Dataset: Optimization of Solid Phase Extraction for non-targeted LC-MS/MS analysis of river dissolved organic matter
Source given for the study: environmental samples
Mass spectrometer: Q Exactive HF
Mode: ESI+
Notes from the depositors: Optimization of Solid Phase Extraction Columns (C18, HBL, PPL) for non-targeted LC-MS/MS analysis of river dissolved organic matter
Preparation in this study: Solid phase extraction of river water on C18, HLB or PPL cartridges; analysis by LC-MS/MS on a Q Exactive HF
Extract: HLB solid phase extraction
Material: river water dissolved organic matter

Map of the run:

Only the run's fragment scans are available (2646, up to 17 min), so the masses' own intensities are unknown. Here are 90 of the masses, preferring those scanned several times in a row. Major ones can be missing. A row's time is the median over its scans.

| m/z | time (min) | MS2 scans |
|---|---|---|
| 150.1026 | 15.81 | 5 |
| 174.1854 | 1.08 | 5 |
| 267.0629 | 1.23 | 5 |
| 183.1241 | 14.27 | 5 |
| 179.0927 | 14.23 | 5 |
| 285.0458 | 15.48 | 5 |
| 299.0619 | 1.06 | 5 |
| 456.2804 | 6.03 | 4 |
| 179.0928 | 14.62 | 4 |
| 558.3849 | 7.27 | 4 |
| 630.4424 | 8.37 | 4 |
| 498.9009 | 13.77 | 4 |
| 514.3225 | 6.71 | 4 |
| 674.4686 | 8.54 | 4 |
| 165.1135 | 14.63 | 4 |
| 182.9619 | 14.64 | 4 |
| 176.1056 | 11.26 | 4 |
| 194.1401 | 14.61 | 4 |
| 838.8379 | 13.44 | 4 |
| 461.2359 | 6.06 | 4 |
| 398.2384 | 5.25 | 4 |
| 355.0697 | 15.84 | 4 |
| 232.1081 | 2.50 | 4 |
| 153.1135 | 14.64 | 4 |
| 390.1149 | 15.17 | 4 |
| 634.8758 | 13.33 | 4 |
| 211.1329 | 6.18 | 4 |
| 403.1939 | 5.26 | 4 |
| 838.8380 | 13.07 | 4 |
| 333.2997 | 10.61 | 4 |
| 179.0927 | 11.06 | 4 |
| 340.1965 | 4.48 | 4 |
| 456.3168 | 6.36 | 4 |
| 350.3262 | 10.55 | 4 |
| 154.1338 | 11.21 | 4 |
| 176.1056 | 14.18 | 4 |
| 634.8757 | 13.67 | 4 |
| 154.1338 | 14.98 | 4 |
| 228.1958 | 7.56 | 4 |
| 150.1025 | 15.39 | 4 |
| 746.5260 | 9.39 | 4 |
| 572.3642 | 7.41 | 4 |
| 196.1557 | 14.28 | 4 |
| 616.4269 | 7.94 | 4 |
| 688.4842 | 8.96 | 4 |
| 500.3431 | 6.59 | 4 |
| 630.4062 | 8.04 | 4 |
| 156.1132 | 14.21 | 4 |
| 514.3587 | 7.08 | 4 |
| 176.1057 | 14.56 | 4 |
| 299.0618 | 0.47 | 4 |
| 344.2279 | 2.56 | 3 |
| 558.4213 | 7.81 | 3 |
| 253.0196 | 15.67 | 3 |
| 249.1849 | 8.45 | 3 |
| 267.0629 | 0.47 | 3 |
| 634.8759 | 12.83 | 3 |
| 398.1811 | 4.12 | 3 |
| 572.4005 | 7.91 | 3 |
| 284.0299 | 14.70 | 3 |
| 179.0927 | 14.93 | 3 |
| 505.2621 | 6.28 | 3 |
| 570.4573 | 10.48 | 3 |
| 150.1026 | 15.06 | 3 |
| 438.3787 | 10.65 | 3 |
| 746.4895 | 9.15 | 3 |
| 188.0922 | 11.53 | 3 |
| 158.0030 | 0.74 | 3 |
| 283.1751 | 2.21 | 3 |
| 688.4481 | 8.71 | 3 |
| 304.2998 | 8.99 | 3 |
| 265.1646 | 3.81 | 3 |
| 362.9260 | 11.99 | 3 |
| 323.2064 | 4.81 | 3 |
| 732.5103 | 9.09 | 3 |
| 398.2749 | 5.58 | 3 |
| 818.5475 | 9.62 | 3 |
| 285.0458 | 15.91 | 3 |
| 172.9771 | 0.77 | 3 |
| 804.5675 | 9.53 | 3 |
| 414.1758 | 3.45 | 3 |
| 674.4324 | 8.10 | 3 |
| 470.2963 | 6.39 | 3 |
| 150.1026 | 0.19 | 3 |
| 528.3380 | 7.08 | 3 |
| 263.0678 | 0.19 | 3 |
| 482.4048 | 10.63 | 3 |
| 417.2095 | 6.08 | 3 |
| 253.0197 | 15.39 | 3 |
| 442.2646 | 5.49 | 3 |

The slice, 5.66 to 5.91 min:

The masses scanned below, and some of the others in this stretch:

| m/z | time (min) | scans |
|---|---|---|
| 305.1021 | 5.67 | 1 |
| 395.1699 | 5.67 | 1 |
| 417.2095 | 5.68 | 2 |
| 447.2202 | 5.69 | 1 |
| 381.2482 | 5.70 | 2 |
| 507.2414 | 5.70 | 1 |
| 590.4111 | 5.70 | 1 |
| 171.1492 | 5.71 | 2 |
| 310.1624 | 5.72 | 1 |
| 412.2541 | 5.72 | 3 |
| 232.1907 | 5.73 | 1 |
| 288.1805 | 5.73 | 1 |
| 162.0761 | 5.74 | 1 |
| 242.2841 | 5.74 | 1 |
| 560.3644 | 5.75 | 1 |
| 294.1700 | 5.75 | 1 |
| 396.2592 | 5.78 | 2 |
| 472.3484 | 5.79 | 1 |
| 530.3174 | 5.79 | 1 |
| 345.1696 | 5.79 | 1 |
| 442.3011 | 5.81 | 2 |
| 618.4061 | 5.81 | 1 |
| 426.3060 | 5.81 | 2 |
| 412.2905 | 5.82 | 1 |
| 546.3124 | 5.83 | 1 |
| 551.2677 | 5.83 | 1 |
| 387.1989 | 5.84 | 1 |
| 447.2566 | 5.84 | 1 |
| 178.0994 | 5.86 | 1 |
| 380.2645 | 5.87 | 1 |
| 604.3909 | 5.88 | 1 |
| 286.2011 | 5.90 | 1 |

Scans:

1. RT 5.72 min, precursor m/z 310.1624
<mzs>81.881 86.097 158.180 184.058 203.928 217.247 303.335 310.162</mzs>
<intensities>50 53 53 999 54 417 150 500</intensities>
Best ion formula, uncertain: C14H25NNaO5+. A better scan would help confirm this.
Peak formulas, by exact mass: 310.162 C14H25NNaO5+ precursor | 184.058 C6H11NNaO4+ | 86.097 C5H12N+

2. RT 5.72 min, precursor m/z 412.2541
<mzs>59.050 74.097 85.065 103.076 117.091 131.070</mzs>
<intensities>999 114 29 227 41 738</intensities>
Likely formula C18H34O9 ([M+NH4]+, ion C18H38NO9+).
Peak formulas, by exact mass: 131.070 C6H11O3+ | 117.091 C6H13O2+ | 103.076 C5H11O2+ | 59.050 C3H7O+

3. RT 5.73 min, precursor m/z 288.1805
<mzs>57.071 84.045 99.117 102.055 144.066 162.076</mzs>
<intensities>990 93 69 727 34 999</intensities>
Likely formula C14H25NO5 ([M+H]+, ion C14H26NO5+). Likely class: Carboxylic acids and derivatives.
Peak formulas, by exact mass: 162.076 C6H12NO4+ | 102.055 C4H8NO2+ | 99.117 C7H15+ | 84.045 C4H6NO+ | 57.071 C4H9+

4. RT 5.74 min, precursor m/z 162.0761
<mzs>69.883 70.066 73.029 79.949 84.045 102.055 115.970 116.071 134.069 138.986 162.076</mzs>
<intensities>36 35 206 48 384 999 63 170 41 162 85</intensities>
Ion formula C6H12NO4+; adduct and structure open.
Peak formulas, by exact mass: 162.076 C6H12NO4+ precursor | 116.071 C5H10NO2+ (CH2O2 lost) | 102.055 C4H8NO2+ (C2H4O2 lost) | 84.045 C4H6NO+ (C2H6O3 lost) | 73.029 C3H5O2+ (C3H7NO2 lost)

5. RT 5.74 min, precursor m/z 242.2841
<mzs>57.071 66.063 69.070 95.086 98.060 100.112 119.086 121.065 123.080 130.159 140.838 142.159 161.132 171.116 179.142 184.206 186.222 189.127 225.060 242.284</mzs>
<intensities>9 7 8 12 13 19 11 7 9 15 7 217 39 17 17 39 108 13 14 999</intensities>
[M]+ of C16H36N: Tetrabutylammonium, CCCC[N+](CCCC)(CCCC)CCCC. Likely class: Organonitrogen compounds.
Peak formulas, by exact mass: 242.284 C16H36N+ precursor | 186.222 C12H28N+ (C4H8 lost) | 184.206 C12H26N+ (C4H10 lost) | 142.159 C9H20N+ | 130.159 C8H20N+ | 100.112 C6H14N+ | 57.071 C4H9+ from *CCCC
Structure candidates for C16H36N [M]+, most likely first: Tetrabutylammonium, CCCC[N+](CCCC)(CCCC)CCCC 92% | not listed 8%

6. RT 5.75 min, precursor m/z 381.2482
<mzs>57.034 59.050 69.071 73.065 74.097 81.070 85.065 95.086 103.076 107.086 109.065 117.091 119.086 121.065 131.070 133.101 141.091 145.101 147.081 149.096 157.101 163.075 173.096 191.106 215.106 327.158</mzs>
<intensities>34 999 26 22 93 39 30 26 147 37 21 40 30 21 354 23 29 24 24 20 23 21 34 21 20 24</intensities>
Likely formula C18H36O8 ([M+H]+, ion C18H37O8+). Likely class: Organooxygen compounds.
Peak formulas, by exact mass: 131.070 C6H11O3+ | 117.091 C6H13O2+ | 103.076 C5H11O2+ | 59.050 C3H7O+
Structure candidates for C18H36O8 [M+H]+, most likely first: CC(O)COC(C)COC(C)COC(C)C(=O)OC(C)COC(C)CO 14% | CC(O)COC(C)COC(C)COC(C)COC(C)COC(C)C(=O)O (in silico) 5% | not listed 81%

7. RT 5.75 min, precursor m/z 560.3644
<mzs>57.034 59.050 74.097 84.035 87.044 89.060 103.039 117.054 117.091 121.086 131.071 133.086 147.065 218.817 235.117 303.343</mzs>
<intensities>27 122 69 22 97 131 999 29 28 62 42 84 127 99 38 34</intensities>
Likely formula C25H50O12 ([M+NH4]+, ion C25H54NO12+).
Peak formulas, by exact mass: 147.065 C6H11O4+ | 133.086 C6H13O3+ | 131.071 C6H11O3+ | 121.086 C5H13O3+ | 103.039 C4H7O3+ | 89.060 C4H9O2+ | 87.044 C4H7O2+ | 59.050 C3H7O+
Structure candidates for C25H50O12 [M+NH4]+, most likely first: COCCOCCOCCOCCOCCOCCOCCOCCOCCOCC(=O)OC(C)(C)C 50% | not listed 50%

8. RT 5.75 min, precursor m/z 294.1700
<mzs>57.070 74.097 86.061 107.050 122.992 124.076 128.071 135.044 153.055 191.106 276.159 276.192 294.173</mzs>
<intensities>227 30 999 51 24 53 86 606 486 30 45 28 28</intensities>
Ion formula C16H24NO4+; adduct and structure open.
Peak formulas, by exact mass: 294.173 C16H24NO4+ precursor | 276.159 C16H22NO3+ (H2O lost) | 153.055 C8H9O3+ | 135.044 C8H7O2+ | 128.071 C6H10NO2+ | 124.076 C7H10NO+ | 107.050 C7H7O+ | 86.061 C4H8NO+ | 57.070 C4H9+

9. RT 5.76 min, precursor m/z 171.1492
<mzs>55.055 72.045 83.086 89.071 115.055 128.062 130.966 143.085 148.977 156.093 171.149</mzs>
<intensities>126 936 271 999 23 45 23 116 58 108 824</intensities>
Likely formula C9H18N2O ([M+H]+, ion C9H19N2O+).
Peak formulas, by exact mass: 171.149 C9H19N2O+ precursor | 89.071 C3H9N2O+ (C6H10 lost) | 83.086 C6H11+ (C3H8N2O lost) | 72.045 C3H6NO+ (C6H13N lost) | 55.055 C4H7+
Structure candidates for C9H18N2O [M+H]+, most likely first: 3-Cyclohexyl-1,1-dimethylurea, CN(C)C(=O)NC1CCCCC1 24% | not listed 76%

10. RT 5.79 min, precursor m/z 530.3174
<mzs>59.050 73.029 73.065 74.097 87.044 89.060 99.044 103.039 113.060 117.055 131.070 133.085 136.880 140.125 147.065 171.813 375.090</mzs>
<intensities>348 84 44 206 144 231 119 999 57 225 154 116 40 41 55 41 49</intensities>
Best ion formula, uncertain: C23H48NO12+.
Peak formulas, by exact mass: 147.065 C6H11O4+ | 133.085 C6H13O3+ | 131.070 C6H11O3+ | 117.055 C5H9O3+ | 113.060 C6H9O2+ | 103.039 C4H7O3+ | 99.044 C5H7O2+ | 89.060 C4H9O2+ | 87.044 C4H7O2+ | 74.097 C4H12N+ | 73.065 C4H9O+ | 73.029 C3H5O2+ | 59.050 C3H7O+

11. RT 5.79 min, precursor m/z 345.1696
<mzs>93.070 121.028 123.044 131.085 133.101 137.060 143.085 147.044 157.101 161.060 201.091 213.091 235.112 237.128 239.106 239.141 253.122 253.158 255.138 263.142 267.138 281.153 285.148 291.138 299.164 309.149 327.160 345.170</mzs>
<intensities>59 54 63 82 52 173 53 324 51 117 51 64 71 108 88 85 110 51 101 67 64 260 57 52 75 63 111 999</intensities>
Ion formula C20H25O5+; adduct and structure open.
Peak formulas, by exact mass: 345.170 C20H25O5+ precursor | 327.160 C20H23O4+ (H2O lost) | 309.149 C20H21O3+ (2 H2O lost) | 299.164 C19H23O3+ (CH2O2 lost) | 291.138 C20H19O2+ (3 H2O lost) | 285.148 C18H21O3+ (C2H4O2 lost) | 281.153 C19H21O2+ (CH2O2 + H2O lost) | 267.138 C18H19O2+ (C2H6O3 lost) | 263.142 C19H19O+ | 255.138 C17H19O2+ (C3H6O3 lost) | 253.122 C17H17O2+ (C3H8O3 lost) | 237.128 C17H17O+ | 235.112 C17H15O+ | 213.091 C14H13O2+ | 201.091 C13H13O2+ | 161.060 C10H9O2+ | 157.101 C12H13+ | 147.044 C9H7O2+ | 143.085 C11H11+ | 137.060 C8H9O2+ | 133.101 C10H13+ | 131.085 C10H11+ | 123.044 C7H7O2+ | 121.028 C7H5O2+ | 93.070 C7H9+

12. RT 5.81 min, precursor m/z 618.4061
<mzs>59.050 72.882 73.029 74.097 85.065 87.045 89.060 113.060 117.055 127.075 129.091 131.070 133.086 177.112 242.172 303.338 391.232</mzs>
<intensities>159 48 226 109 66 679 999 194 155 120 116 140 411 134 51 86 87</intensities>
Likely formula C28H56O13 ([M+NH4]+, ion C28H60NO13+).
Peak formulas, by exact mass: 177.112 C8H17O4+ | 133.086 C6H13O3+ | 131.070 C6H11O3+ | 129.091 C7H13O2+ | 127.075 C7H11O2+ | 117.055 C5H9O3+ | 113.060 C6H9O2+ | 89.060 C4H9O2+ | 87.045 C4H7O2+ | 85.065 C5H9O+ | 73.029 C3H5O2+ | 59.050 C3H7O+

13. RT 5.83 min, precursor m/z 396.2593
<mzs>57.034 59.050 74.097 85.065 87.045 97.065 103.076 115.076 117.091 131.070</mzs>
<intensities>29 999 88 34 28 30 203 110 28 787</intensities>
Likely formula C18H34O8 ([M+NH4]+, ion C18H38NO8+).
Peak formulas, by exact mass: 131.070 C6H11O3+ | 115.076 C6H11O2+ | 103.076 C5H11O2+ | 59.050 C3H7O+

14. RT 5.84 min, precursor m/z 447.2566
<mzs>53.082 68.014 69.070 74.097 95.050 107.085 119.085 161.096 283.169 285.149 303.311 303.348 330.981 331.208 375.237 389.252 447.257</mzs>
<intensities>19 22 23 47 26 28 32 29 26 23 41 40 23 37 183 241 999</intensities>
Likely formula C20H40O9 ([M+Na]+, ion C20H40NaO9+). Likely class: Carboxylic acids and derivatives.
Peak formulas, by exact mass: 447.257 C20H40NaO9+ precursor | 389.252 C18H38NaO7+ (C2H2O2 lost) | 375.237 C17H36NaO7+ (C3H4O2 lost) | 161.096 C11H13O+ | 119.085 C9H11+ | 107.085 C8H11+ | 95.050 C6H7O+ | 69.070 C5H9+

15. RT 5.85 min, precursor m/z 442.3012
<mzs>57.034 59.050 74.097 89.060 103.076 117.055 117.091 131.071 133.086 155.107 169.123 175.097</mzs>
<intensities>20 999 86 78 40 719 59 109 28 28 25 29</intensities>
Comes out with scan 14, and together they fit one molecule, C20H40O9, as [M+Na]+ there and [M+NH4]+ here. The ion is then C20H44NO9+.
Peak formulas, by exact mass: 131.071 C6H11O3+ | 117.091 C6H13O2+ | 117.055 C5H9O3+ | 103.076 C5H11O2+ | 89.060 C4H9O2+ | 59.050 C3H7O+

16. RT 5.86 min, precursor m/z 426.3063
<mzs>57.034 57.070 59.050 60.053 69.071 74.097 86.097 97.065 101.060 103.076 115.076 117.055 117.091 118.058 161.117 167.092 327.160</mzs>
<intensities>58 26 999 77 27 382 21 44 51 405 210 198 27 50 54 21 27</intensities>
Best ion formula, uncertain: C20H44NO8+.
Peak formulas, by exact mass: 161.117 C8H17O3+ | 117.055 C5H9O3+ | 115.076 C6H11O2+ | 103.076 C5H11O2+ | 101.060 C5H9O2+ | 97.065 C6H9O+ | 59.050 C3H7O+ | 57.034 C3H5O+

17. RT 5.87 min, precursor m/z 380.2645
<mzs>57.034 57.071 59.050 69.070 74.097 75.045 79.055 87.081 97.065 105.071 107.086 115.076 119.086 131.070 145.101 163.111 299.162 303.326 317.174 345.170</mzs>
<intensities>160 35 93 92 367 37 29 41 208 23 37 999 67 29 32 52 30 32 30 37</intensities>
Ion formula C18H38NO7+; adduct and structure open. Likely class: Organooxygen compounds.
Peak formulas, by exact mass: 163.111 C11H15O+ | 119.086 C9H11+ | 115.076 C6H11O2+ | 97.065 C6H9O+ | 87.081 C5H11O+ | 69.070 C5H9+ | 59.050 C3H7O+ | 57.034 C3H5O+

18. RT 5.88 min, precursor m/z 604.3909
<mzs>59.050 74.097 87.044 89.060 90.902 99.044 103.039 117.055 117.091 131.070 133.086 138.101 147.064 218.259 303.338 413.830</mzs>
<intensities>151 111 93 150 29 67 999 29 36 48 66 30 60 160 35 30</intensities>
Likely formula C27H54O13 ([M+NH4]+, ion C27H58NO13+). Likely class: Carboxylic acids and derivatives.
Peak formulas, by exact mass: 147.064 C6H11O4+ | 133.086 C6H13O3+ | 131.070 C6H11O3+ | 103.039 C4H7O3+ | 99.044 C5H7O2+ | 89.060 C4H9O2+ | 87.044 C4H7O2+ | 59.050 C3H7O+
Structure candidates for C27H54O13 [M+NH4]+, most likely first: COCCOCCOCCOCCOCCOCCOCCOCCOCCOCCOCC(=O)OC(C)(C)C 48% | CCCCCOCCOCCOCCOCCOCCOCCOCCOCCOCCOCCOCC(=O)O 13% | CCC(C)COCCOCCOCCOCCOCCOCCOCCOCCOCCOCCOCC(=O)O 7% | CCCCOCCOCCOCCOCCOCCOCCOCCOCCOCCOCCOCC(=O)OC 3% | not listed 29%

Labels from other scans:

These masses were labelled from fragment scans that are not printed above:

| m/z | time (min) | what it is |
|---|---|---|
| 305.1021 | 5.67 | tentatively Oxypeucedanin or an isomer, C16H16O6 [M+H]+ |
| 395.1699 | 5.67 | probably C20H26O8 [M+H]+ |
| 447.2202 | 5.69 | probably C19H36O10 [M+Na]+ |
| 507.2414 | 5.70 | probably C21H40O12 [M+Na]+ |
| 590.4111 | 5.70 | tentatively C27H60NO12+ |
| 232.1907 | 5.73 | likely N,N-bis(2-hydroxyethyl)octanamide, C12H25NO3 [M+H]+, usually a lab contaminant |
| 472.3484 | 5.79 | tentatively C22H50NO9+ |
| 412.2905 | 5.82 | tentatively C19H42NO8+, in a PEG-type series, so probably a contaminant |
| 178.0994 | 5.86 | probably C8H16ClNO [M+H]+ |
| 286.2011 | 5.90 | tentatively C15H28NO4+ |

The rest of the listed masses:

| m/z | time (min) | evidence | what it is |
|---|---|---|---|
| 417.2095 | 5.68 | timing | probably [M+Na]+ of the molecule that gives 412.2541 (C18H34O9), in a PEG-type series, so probably a contaminant |
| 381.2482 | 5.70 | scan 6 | probably C18H36O8 [M+H]+ |
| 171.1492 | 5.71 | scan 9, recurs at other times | probably C9H18N2O [M+H]+ (perhaps background, or a peak's tail) |
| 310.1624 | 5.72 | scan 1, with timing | probably [M+Na]+ of the molecule that gives 288.1805 (C14H25NO5) |
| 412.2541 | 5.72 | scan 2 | probably C18H34O9 [M+NH4]+, in a PEG-type series, so probably a contaminant |
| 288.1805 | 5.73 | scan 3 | probably C14H25NO5 [M+H]+ |
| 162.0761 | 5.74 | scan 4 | C6H12NO4+ |
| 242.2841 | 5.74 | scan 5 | Tetrabutylammonium, C16H36N [M]+, usually a lab contaminant |
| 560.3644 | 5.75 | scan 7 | probably C25H50O12 [M+NH4]+, in a PEG-type series, so probably a contaminant |
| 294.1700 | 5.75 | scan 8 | C16H24NO4+ |
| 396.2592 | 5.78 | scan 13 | probably C18H34O8 [M+NH4]+ |
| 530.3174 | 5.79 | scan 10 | tentatively C23H48NO12+, in a PEG-type series, so probably a contaminant |
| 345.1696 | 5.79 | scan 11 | C20H25O5+ |
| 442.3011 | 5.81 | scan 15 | probably C20H40O9 [M+NH4]+, in a PEG-type series, so probably a contaminant |
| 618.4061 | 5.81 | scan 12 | probably C28H56O13 [M+NH4]+, in a PEG-type series, so probably a contaminant |
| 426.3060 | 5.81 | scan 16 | tentatively C20H44NO8+ |
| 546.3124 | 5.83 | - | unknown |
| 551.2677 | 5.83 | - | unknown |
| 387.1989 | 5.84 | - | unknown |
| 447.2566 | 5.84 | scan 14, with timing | probably [M+Na]+ of the molecule that gives 442.3011 (C20H40O9), in a PEG-type series, so probably a contaminant |
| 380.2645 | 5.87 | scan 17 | C18H38NO7+ |
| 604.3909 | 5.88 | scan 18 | probably C27H54O13 [M+NH4]+, in a PEG-type series, so probably a contaminant |

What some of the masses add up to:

- At 5.72 min, 2 masses probably come from one molecule, C18H34O9, in a PEG-type series, so probably a contaminant: 412.2541 [M+NH4]+ and 417.2095 [M+Na]+.
- At 5.73 min, 2 masses probably come from one molecule, C14H25NO5: 288.1805 [M+H]+ and 310.1624 [M+Na]+.
- At 5.81 min, 2 masses probably come from one molecule, C20H40O9, in a PEG-type series, so probably a contaminant: 442.3011 [M+NH4]+ and 447.2566 [M+Na]+.